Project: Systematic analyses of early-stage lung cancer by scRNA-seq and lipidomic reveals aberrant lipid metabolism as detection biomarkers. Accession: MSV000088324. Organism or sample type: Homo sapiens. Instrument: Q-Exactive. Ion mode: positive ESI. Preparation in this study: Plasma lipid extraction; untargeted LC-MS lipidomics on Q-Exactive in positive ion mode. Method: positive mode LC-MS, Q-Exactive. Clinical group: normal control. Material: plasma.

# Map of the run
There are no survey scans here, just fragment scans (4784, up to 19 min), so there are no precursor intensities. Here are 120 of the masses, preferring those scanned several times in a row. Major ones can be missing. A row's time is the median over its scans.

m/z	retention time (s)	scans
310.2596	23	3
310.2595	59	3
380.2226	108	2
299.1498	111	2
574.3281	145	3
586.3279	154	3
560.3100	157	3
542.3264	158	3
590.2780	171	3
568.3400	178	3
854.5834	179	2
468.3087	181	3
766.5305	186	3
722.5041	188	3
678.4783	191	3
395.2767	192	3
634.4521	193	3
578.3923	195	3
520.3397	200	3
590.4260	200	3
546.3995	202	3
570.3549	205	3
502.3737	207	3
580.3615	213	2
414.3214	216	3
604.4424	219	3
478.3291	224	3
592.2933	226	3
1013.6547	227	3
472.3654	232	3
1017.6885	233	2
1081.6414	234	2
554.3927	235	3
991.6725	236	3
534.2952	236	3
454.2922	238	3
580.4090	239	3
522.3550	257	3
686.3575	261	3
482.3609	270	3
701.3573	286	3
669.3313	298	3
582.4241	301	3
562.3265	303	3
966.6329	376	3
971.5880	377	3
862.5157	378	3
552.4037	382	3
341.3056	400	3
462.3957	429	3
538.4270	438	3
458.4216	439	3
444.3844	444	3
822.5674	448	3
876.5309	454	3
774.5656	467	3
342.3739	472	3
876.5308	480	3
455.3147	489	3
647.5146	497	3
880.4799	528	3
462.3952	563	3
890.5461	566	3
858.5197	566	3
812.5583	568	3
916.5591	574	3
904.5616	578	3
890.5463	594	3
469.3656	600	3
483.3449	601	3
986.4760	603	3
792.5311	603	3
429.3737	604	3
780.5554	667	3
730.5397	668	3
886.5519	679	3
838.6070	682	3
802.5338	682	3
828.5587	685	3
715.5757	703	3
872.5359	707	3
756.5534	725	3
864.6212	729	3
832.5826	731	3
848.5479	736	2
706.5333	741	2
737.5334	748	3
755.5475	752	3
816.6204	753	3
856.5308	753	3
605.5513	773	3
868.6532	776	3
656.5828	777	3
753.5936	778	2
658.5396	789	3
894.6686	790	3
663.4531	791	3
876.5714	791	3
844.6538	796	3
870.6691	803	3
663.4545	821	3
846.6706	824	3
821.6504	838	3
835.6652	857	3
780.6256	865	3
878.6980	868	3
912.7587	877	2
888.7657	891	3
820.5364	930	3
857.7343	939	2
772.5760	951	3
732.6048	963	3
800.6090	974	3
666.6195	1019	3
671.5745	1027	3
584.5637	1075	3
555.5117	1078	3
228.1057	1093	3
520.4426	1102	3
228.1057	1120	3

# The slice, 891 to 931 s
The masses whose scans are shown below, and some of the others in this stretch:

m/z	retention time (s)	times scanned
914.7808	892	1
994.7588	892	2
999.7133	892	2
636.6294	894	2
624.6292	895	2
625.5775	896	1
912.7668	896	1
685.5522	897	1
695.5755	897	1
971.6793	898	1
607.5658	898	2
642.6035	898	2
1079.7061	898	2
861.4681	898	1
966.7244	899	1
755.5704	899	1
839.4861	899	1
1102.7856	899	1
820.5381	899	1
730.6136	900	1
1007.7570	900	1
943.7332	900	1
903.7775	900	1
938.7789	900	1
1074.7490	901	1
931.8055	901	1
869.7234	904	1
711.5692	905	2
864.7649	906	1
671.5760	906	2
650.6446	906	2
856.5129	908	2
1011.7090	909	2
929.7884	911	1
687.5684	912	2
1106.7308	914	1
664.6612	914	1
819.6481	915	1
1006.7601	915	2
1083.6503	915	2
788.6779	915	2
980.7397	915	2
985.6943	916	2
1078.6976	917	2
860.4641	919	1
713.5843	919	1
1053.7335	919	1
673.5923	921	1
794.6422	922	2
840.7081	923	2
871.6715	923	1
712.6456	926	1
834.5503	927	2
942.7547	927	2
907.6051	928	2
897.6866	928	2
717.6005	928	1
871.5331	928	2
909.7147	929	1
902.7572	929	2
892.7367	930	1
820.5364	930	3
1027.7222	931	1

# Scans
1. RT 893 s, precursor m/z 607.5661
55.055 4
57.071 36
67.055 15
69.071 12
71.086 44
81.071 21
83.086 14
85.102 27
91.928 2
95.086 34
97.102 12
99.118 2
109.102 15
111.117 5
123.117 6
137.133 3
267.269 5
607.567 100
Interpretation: Ion C39H75O4+, likely [M+H-H2O]+ of C39H76O5; structure open.
Annotated peaks:
m/z 607.567 C39H75O4+ (precursor)
m/z 267.269 C18H35O+
m/z 137.133 C10H17+
m/z 123.117 C9H15+
m/z 111.117 C8H15+
m/z 109.102 C8H13+
m/z 99.118 C7H15+
m/z 97.102 C7H13+
m/z 95.086 C7H11+
m/z 85.102 C6H13+
m/z 83.086 C6H11+
m/z 81.071 C6H9+
m/z 71.086 C5H11+
m/z 69.071 C5H9+
m/z 67.055 C5H7+
m/z 57.071 C4H9+
m/z 55.055 C4H7+

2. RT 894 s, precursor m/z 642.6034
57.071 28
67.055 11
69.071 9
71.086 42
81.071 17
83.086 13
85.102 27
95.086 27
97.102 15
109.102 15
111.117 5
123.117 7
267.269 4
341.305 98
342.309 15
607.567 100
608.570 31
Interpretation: Comes out with scan 1, and the two masses fit one molecule, C39H76O5, as [M+H-H2O]+ there and [M+NH4]+ here. Lipid: DG 18:0_18:0 (C39H76O5, [M+NH4]+).
Annotated peaks:
m/z 607.567 C39H75O4+
m/z 341.305 C21H41O3+
m/z 267.269 C18H35O+
m/z 123.117 C9H15+
m/z 111.117 C8H15+
m/z 109.102 C8H13+
m/z 97.102 C7H13+
m/z 95.086 C7H11+
m/z 85.102 C6H13+
m/z 83.086 C6H11+
m/z 81.071 C6H9+
m/z 71.086 C5H11+
m/z 69.071 C5H9+
m/z 67.055 C5H7+
m/z 57.071 C4H9+

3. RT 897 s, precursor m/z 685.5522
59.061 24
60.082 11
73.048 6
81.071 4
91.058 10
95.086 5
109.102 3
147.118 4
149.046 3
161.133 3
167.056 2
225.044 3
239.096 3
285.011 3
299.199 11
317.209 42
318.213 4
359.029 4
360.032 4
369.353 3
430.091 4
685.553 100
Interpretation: Fragments with one fitting formula: 147.118 C11H15+, 109.102 C8H13+, 95.086 C7H11+, 81.071 C6H9+, 60.082 C3H10N+, 59.061 C2H7N2+. No confident formula. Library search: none.

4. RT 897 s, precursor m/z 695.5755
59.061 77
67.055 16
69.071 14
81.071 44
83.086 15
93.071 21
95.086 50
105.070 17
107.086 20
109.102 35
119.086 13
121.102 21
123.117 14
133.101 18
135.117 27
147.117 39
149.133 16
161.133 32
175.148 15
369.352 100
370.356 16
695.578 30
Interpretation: Fragments with one fitting formula: 123.117 C9H15+, 121.102 C9H13+, 119.086 C9H11+, 109.102 C8H13+, 107.086 C8H11+, 105.070 C8H9+, 95.086 C7H11+, 93.071 C7H9+, 83.086 C6H11+, 81.071 C6H9+, 69.071 C5H9+, 67.055 C5H7+, 59.061 C2H7N2+. No confident formula. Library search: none.

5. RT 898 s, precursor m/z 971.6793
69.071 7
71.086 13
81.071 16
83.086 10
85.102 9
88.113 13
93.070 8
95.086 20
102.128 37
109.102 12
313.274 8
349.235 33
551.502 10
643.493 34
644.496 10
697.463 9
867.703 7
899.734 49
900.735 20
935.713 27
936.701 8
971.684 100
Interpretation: Precursor loses HCl to 935.713. Fragments with one fitting formula: 109.102 C8H13+, 102.128 C6H16N+, 95.086 C7H11+, 93.070 C7H9+, 88.113 C5H14N+, 85.102 C6H13+, 83.086 C6H11+, 81.071 C6H9+, 71.086 C5H11+, 69.071 C5H9+. No confident formula. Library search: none.

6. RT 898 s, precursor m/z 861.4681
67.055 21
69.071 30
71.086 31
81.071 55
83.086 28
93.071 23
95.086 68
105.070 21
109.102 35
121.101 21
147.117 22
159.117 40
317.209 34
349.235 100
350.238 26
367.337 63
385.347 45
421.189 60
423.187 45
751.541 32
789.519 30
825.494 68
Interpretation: Precursor loses HCl to 825.494. Fragments with one fitting formula: 109.102 C8H13+, 105.070 C8H9+, 95.086 C7H11+, 93.071 C7H9+, 83.086 C6H11+, 81.071 C6H9+, 71.086 C5H11+, 69.071 C5H9+, 67.055 C5H7+. No confident formula. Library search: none.

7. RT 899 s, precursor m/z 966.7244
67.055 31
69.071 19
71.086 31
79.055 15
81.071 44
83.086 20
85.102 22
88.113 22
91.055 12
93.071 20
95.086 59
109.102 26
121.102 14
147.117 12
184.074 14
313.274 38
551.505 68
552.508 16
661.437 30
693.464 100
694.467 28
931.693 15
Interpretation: Precursor loses H2O + NH3 to 931.693. Fragments with one fitting formula: 147.117 C11H15+, 121.102 C9H13+, 109.102 C8H13+, 95.086 C7H11+, 93.071 C7H9+, 91.055 C7H7+, 88.113 C5H14N+, 85.102 C6H13+, 83.086 C6H11+, 81.071 C6H9+, 79.055 C6H7+, 71.086 C5H11+, 69.071 C5H9+, 67.055 C5H7+. No confident formula. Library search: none.

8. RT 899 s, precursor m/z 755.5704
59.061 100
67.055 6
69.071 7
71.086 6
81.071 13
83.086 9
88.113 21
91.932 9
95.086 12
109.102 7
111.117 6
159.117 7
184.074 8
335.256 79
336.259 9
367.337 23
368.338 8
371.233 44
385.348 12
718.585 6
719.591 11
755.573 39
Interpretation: Fragments with one fitting formula: 159.117 C12H15+, 111.117 C8H15+, 109.102 C8H13+, 95.086 C7H11+, 88.113 C5H14N+, 83.086 C6H11+, 81.071 C6H9+, 71.086 C5H11+, 69.071 C5H9+, 67.055 C5H7+, 59.061 C2H7N2+. No confident formula. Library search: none.

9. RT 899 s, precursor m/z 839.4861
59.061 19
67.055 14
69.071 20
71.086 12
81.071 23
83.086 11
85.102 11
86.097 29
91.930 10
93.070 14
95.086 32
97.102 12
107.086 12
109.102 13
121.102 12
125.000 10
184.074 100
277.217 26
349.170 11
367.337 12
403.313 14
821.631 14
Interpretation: Fragments with one fitting formula: 121.102 C9H13+, 109.102 C8H13+, 107.086 C8H11+, 97.102 C7H13+, 95.086 C7H11+, 93.070 C7H9+, 86.097 C5H12N+, 85.102 C6H13+, 83.086 C6H11+, 81.071 C6H9+, 71.086 C5H11+, 69.071 C5H9+, 67.055 C5H7+, 59.061 C2H7N2+. No confident formula. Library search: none.

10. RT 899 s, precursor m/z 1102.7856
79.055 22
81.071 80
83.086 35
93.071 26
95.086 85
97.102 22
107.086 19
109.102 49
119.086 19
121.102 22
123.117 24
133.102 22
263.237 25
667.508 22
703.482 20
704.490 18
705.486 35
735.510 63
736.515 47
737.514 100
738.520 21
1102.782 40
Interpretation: Fragments with one fitting formula: 133.102 C10H13+, 123.117 C9H15+, 121.102 C9H13+, 119.086 C9H11+, 109.102 C8H13+, 107.086 C8H11+, 97.102 C7H13+, 95.086 C7H11+, 93.071 C7H9+, 83.086 C6H11+, 81.071 C6H9+, 79.055 C6H7+. No confident formula. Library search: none.

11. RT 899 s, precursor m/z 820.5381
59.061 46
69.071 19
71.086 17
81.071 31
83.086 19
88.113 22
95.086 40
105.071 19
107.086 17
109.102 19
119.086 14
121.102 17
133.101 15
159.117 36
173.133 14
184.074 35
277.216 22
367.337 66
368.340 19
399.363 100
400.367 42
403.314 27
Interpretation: Fragments with one fitting formula: 121.102 C9H13+, 119.086 C9H11+, 109.102 C8H13+, 107.086 C8H11+, 105.071 C8H9+, 95.086 C7H11+, 88.113 C5H14N+, 83.086 C6H11+, 81.071 C6H9+, 71.086 C5H11+, 69.071 C5H9+, 59.061 C2H7N2+. No confident formula. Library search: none.

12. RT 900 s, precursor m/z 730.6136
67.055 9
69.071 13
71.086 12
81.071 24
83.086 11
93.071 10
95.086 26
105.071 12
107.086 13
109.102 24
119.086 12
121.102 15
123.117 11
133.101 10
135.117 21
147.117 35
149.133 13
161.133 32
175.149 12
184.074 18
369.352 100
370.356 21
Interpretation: A weak lead: CE 22:6;O, C49H76O3, [M+NH4]+.
Annotated peaks:
m/z 369.352 C27H45+
m/z 175.149 C13H19+
m/z 161.133 C12H17+
m/z 149.133 C11H17+
m/z 147.117 C11H15+
m/z 135.117 C10H15+
m/z 133.101 C10H13+
m/z 123.117 C9H15+
m/z 121.102 C9H13+
m/z 119.086 C9H11+
m/z 109.102 C8H13+
m/z 107.086 C8H11+
m/z 105.071 C8H9+
m/z 95.086 C7H11+
m/z 93.071 C7H9+
m/z 83.086 C6H11+
m/z 81.071 C6H9+
m/z 71.086 C5H11+
m/z 69.071 C5H9+
m/z 67.055 C5H7+

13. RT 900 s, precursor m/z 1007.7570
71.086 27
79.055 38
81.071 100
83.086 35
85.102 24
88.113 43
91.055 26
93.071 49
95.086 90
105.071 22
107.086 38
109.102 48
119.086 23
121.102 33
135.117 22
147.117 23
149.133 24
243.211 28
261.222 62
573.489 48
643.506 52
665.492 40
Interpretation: Fragments with one fitting formula: 121.102 C9H13+, 119.086 C9H11+, 109.102 C8H13+, 107.086 C8H11+, 105.071 C8H9+, 95.086 C7H11+, 93.071 C7H9+, 91.055 C7H7+, 88.113 C5H14N+, 85.102 C6H13+, 83.086 C6H11+, 81.071 C6H9+, 79.055 C6H7+, 71.086 C5H11+. No confident formula. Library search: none.

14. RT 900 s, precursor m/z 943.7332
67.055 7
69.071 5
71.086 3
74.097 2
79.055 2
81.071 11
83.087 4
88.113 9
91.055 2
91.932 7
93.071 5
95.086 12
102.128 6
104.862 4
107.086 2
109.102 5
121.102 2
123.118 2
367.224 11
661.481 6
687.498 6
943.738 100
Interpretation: Fragments with one fitting formula: 123.118 C9H15+, 121.102 C9H13+, 109.102 C8H13+, 107.086 C8H11+, 102.128 C6H16N+, 95.086 C7H11+, 93.071 C7H9+, 91.055 C7H7+, 88.113 C5H14N+, 83.087 C6H11+, 81.071 C6H9+, 79.055 C6H7+, 74.097 C4H12N+, 71.086 C5H11+, 69.071 C5H9+, 67.055 C5H7+. No confident formula. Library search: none.

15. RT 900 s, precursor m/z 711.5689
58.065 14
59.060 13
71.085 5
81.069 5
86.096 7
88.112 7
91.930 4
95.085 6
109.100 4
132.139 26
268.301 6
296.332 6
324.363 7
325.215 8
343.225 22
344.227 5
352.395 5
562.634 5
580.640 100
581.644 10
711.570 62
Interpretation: Best ion formula, uncertain: C47H76NaO3+. Much of the strong signal is not assigned to this ion.

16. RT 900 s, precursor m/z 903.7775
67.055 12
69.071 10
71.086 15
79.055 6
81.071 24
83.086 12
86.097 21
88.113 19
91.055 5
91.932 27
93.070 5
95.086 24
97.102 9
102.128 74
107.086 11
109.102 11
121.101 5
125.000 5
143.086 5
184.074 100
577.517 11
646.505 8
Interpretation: Fragments with one fitting formula: 109.102 C8H13+, 107.086 C8H11+, 102.128 C6H16N+, 97.102 C7H13+, 95.086 C7H11+, 93.070 C7H9+, 91.055 C7H7+, 88.113 C5H14N+, 86.097 C5H12N+, 83.086 C6H11+, 81.071 C6H9+, 79.055 C6H7+, 71.086 C5H11+, 69.071 C5H9+, 67.055 C5H7+. No confident formula. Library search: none.

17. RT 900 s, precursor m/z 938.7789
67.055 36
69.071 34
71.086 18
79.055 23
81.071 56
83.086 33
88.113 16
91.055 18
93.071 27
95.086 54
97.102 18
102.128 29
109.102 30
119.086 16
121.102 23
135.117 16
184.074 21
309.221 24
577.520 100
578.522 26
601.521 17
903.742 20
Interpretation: Best ion formula, uncertain: C57H105NNaO7+. Another ion of the same compound would help confirm this.
Annotated peaks:
m/z 135.117 C10H15+
m/z 121.102 C9H13+
m/z 119.086 C9H11+
m/z 109.102 C8H13+
m/z 102.128 C6H16N+
m/z 97.102 C7H13+
m/z 95.086 C7H11+
m/z 93.071 C7H9+
m/z 91.055 C7H7+
m/z 88.113 C5H14N+
m/z 83.086 C6H11+
m/z 81.071 C6H9+
m/z 79.055 C6H7+
m/z 71.086 C5H11+
m/z 69.071 C5H9+
m/z 67.055 C5H7+

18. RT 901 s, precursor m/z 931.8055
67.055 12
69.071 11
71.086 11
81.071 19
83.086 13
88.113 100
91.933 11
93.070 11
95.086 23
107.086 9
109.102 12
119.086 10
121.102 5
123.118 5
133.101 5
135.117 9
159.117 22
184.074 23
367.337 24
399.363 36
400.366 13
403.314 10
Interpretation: The ion is C57H107N2O7+. Another ion of the same compound would help confirm this.
Annotated peaks:
m/z 403.314 C28H39N2+
m/z 159.117 C12H15+
m/z 135.117 C10H15+
m/z 133.101 C10H13+
m/z 123.118 C9H15+
m/z 121.102 C9H13+
m/z 119.086 C9H11+
m/z 109.102 C8H13+
m/z 107.086 C8H11+
m/z 95.086 C7H11+
m/z 93.070 C7H9+
m/z 88.113 C5H14N+
m/z 83.086 C6H11+
m/z 81.071 C6H9+
m/z 71.086 C5H11+
m/z 69.071 C5H9+
m/z 67.055 C5H7+

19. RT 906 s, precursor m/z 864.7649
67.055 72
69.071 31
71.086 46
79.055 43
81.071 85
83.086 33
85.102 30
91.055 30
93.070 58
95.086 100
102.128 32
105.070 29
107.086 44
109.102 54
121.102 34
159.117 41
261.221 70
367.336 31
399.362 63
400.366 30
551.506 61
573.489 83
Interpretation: Best ion formula, uncertain: C53H102NO7+.
Annotated peaks:
m/z 551.506 C35H67O4+
m/z 399.362 C28H47O+
m/z 367.336 C27H43+
m/z 261.221 C18H29O+
m/z 159.117 C12H15+
m/z 121.102 C9H13+
m/z 109.102 C8H13+
m/z 107.086 C8H11+
m/z 105.070 C8H9+
m/z 95.086 C7H11+
m/z 93.070 C7H9+
m/z 91.055 C7H7+
m/z 85.102 C6H13+
m/z 83.086 C6H11+
m/z 81.071 C6H9+
m/z 79.055 C6H7+
m/z 71.086 C5H11+
m/z 69.071 C5H9+
m/z 67.055 C5H7+

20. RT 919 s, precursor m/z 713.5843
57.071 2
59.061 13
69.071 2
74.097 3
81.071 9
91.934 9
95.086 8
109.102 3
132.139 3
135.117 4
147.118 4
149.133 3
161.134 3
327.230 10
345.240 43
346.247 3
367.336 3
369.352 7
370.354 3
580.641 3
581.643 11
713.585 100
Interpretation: Fragments with one fitting formula: 161.134 C12H17+, 147.118 C11H15+, 135.117 C10H15+, 132.139 C7H18NO+, 109.102 C8H13+, 95.086 C7H11+, 81.071 C6H9+, 74.097 C4H12N+, 69.071 C5H9+, 59.061 C2H7N2+, 57.071 C4H9+. No confident formula. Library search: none.

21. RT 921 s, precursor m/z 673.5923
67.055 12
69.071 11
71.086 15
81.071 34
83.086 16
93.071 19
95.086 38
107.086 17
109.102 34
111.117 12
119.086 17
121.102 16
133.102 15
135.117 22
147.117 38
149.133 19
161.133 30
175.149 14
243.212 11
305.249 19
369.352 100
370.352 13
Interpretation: Likely the lipid CE 20:4 (C47H76O2, [M+H]+).
Annotated peaks:
m/z 369.352 C27H45+
m/z 305.249 C20H33O2+
m/z 243.212 C18H27+
m/z 175.149 C13H19+
m/z 161.133 C12H17+
m/z 149.133 C11H17+
m/z 147.117 C11H15+
m/z 135.117 C10H15+
m/z 133.102 C10H13+
m/z 121.102 C9H13+
m/z 119.086 C9H11+
m/z 111.117 C8H15+
m/z 109.102 C8H13+
m/z 107.086 C8H11+
m/z 95.086 C7H11+
m/z 93.071 C7H9+
m/z 83.086 C6H11+
m/z 81.071 C6H9+
m/z 71.086 C5H11+
m/z 69.071 C5H9+
m/z 67.055 C5H7+

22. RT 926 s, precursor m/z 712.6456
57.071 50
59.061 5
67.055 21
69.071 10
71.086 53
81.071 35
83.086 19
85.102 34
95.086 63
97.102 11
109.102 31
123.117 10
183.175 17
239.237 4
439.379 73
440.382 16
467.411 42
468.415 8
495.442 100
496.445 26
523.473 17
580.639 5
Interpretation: Lipid: TG 40:0 (C43H82O6, [M+NH4]+). Sum composition; the individual chains are not resolved.
Annotated peaks:
m/z 580.639 C39H82NO+
m/z 523.473 C33H63O4+
m/z 495.442 C31H59O4+
m/z 467.411 C29H55O4+
m/z 439.379 C27H51O4+
m/z 239.237 C16H31O+
m/z 183.175 C12H23O+
m/z 123.117 C9H15+
m/z 109.102 C8H13+
m/z 97.102 C7H13+
m/z 95.086 C7H11+
m/z 85.102 C6H13+
m/z 83.086 C6H11+
m/z 81.071 C6H9+
m/z 71.086 C5H11+
m/z 69.071 C5H9+
m/z 67.055 C5H7+
m/z 57.071 C4H9+

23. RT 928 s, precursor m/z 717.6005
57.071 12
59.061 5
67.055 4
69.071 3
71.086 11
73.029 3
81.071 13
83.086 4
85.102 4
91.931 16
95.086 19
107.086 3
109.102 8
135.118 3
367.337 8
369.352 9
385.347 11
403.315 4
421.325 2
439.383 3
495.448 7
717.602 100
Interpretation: Comes out with scan 22, and the two masses fit one molecule, C43H82O6, as [M+NH4]+ there and [M+Na]+ here. That would make the ion C43H82NaO6+.
Annotated peaks:
m/z 717.602 C43H82NaO6+ (precursor)
m/z 495.448 C31H59O4+
m/z 439.383 C27H51O4+
m/z 135.118 C10H15+
m/z 109.102 C8H13+
m/z 107.086 C8H11+
m/z 95.086 C7H11+
m/z 85.102 C6H13+
m/z 83.086 C6H11+
m/z 81.071 C6H9+
m/z 73.029 C3H5O2+
m/z 71.086 C5H11+
m/z 69.071 C5H9+
m/z 67.055 C5H7+
m/z 57.071 C4H9+

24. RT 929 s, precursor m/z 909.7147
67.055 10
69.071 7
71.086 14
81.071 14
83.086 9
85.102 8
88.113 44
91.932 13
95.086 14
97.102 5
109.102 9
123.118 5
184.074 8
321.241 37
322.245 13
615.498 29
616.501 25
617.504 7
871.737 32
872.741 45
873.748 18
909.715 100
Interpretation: Fragments with one fitting formula: 123.118 C9H15+, 109.102 C8H13+, 97.102 C7H13+, 95.086 C7H11+, 88.113 C5H14N+, 85.102 C6H13+, 83.086 C6H11+, 81.071 C6H9+, 71.086 C5H11+, 69.071 C5H9+, 67.055 C5H7+. No confident formula. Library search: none.

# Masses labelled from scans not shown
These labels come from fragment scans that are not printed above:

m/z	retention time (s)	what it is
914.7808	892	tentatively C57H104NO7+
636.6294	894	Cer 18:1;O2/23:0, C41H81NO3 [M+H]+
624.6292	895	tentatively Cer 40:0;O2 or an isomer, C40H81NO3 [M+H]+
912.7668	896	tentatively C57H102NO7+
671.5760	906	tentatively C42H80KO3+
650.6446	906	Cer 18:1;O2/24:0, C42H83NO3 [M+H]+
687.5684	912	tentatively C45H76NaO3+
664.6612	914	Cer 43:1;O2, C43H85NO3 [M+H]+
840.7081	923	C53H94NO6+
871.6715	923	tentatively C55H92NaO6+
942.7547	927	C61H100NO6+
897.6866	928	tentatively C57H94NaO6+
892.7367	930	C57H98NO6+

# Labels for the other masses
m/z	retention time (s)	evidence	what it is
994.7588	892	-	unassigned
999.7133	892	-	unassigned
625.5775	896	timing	probably [M+H]+ of the molecule that gives 642.6035 (DG 18:0_18:0)
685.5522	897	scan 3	unassigned
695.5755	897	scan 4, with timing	probably [M+H-H2O]+ of the molecule that gives 730.6136 (tentatively CE 22:6;O)
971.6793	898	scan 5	unassigned
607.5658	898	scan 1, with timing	probably [M+H-H2O]+ of the molecule that gives 642.6035 (DG 18:0_18:0)
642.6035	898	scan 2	DG 18:0_18:0, C39H76O5 [M+NH4]+
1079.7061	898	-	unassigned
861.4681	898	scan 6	unassigned
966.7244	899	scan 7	unassigned
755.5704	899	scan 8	unassigned
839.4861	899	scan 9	unassigned
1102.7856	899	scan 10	unassigned
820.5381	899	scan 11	unassigned
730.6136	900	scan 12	tentatively CE 22:6;O, C49H76O3 [M+NH4]+
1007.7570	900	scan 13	unassigned
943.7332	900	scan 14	unassigned
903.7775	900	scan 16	unassigned
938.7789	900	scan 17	tentatively C57H105NNaO7+
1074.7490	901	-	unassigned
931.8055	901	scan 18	probably C57H107N2O7+
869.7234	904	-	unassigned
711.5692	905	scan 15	tentatively C47H76NaO3+ (the spectrum may be mixed)
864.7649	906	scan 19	tentatively C53H102NO7+
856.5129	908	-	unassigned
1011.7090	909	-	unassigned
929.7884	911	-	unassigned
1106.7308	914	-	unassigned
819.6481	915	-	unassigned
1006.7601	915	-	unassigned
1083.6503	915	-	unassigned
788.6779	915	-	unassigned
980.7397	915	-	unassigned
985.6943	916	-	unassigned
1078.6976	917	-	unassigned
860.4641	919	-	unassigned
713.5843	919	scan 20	unassigned
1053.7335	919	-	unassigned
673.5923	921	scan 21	likely CE 20:4, C47H76O2 [M+H]+
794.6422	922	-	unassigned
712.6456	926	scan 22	TG 40:0, C43H82O6 [M+NH4]+
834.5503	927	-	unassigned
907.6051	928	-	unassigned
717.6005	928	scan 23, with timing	probably [M+Na]+ of the molecule that gives 712.6456 (TG 40:0)
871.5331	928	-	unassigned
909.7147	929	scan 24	unassigned
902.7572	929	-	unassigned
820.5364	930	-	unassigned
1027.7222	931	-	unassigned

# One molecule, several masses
- At 898 s, 3 masses probably come from one molecule, DG 18:0_18:0 (C39H76O5): 642.6035 [M+NH4]+, 625.5775 [M+H]+ and 607.5658 [M+H-H2O]+.
- At 900 s, 2 masses probably come from one molecule, tentatively CE 22:6;O (C49H76O3): 730.6136 [M+NH4]+ and 695.5755 [M+H-H2O]+.
- At 926 s, 2 masses probably come from one molecule, TG 40:0 (C43H82O6): 712.6456 [M+NH4]+ and 717.6005 [M+Na]+.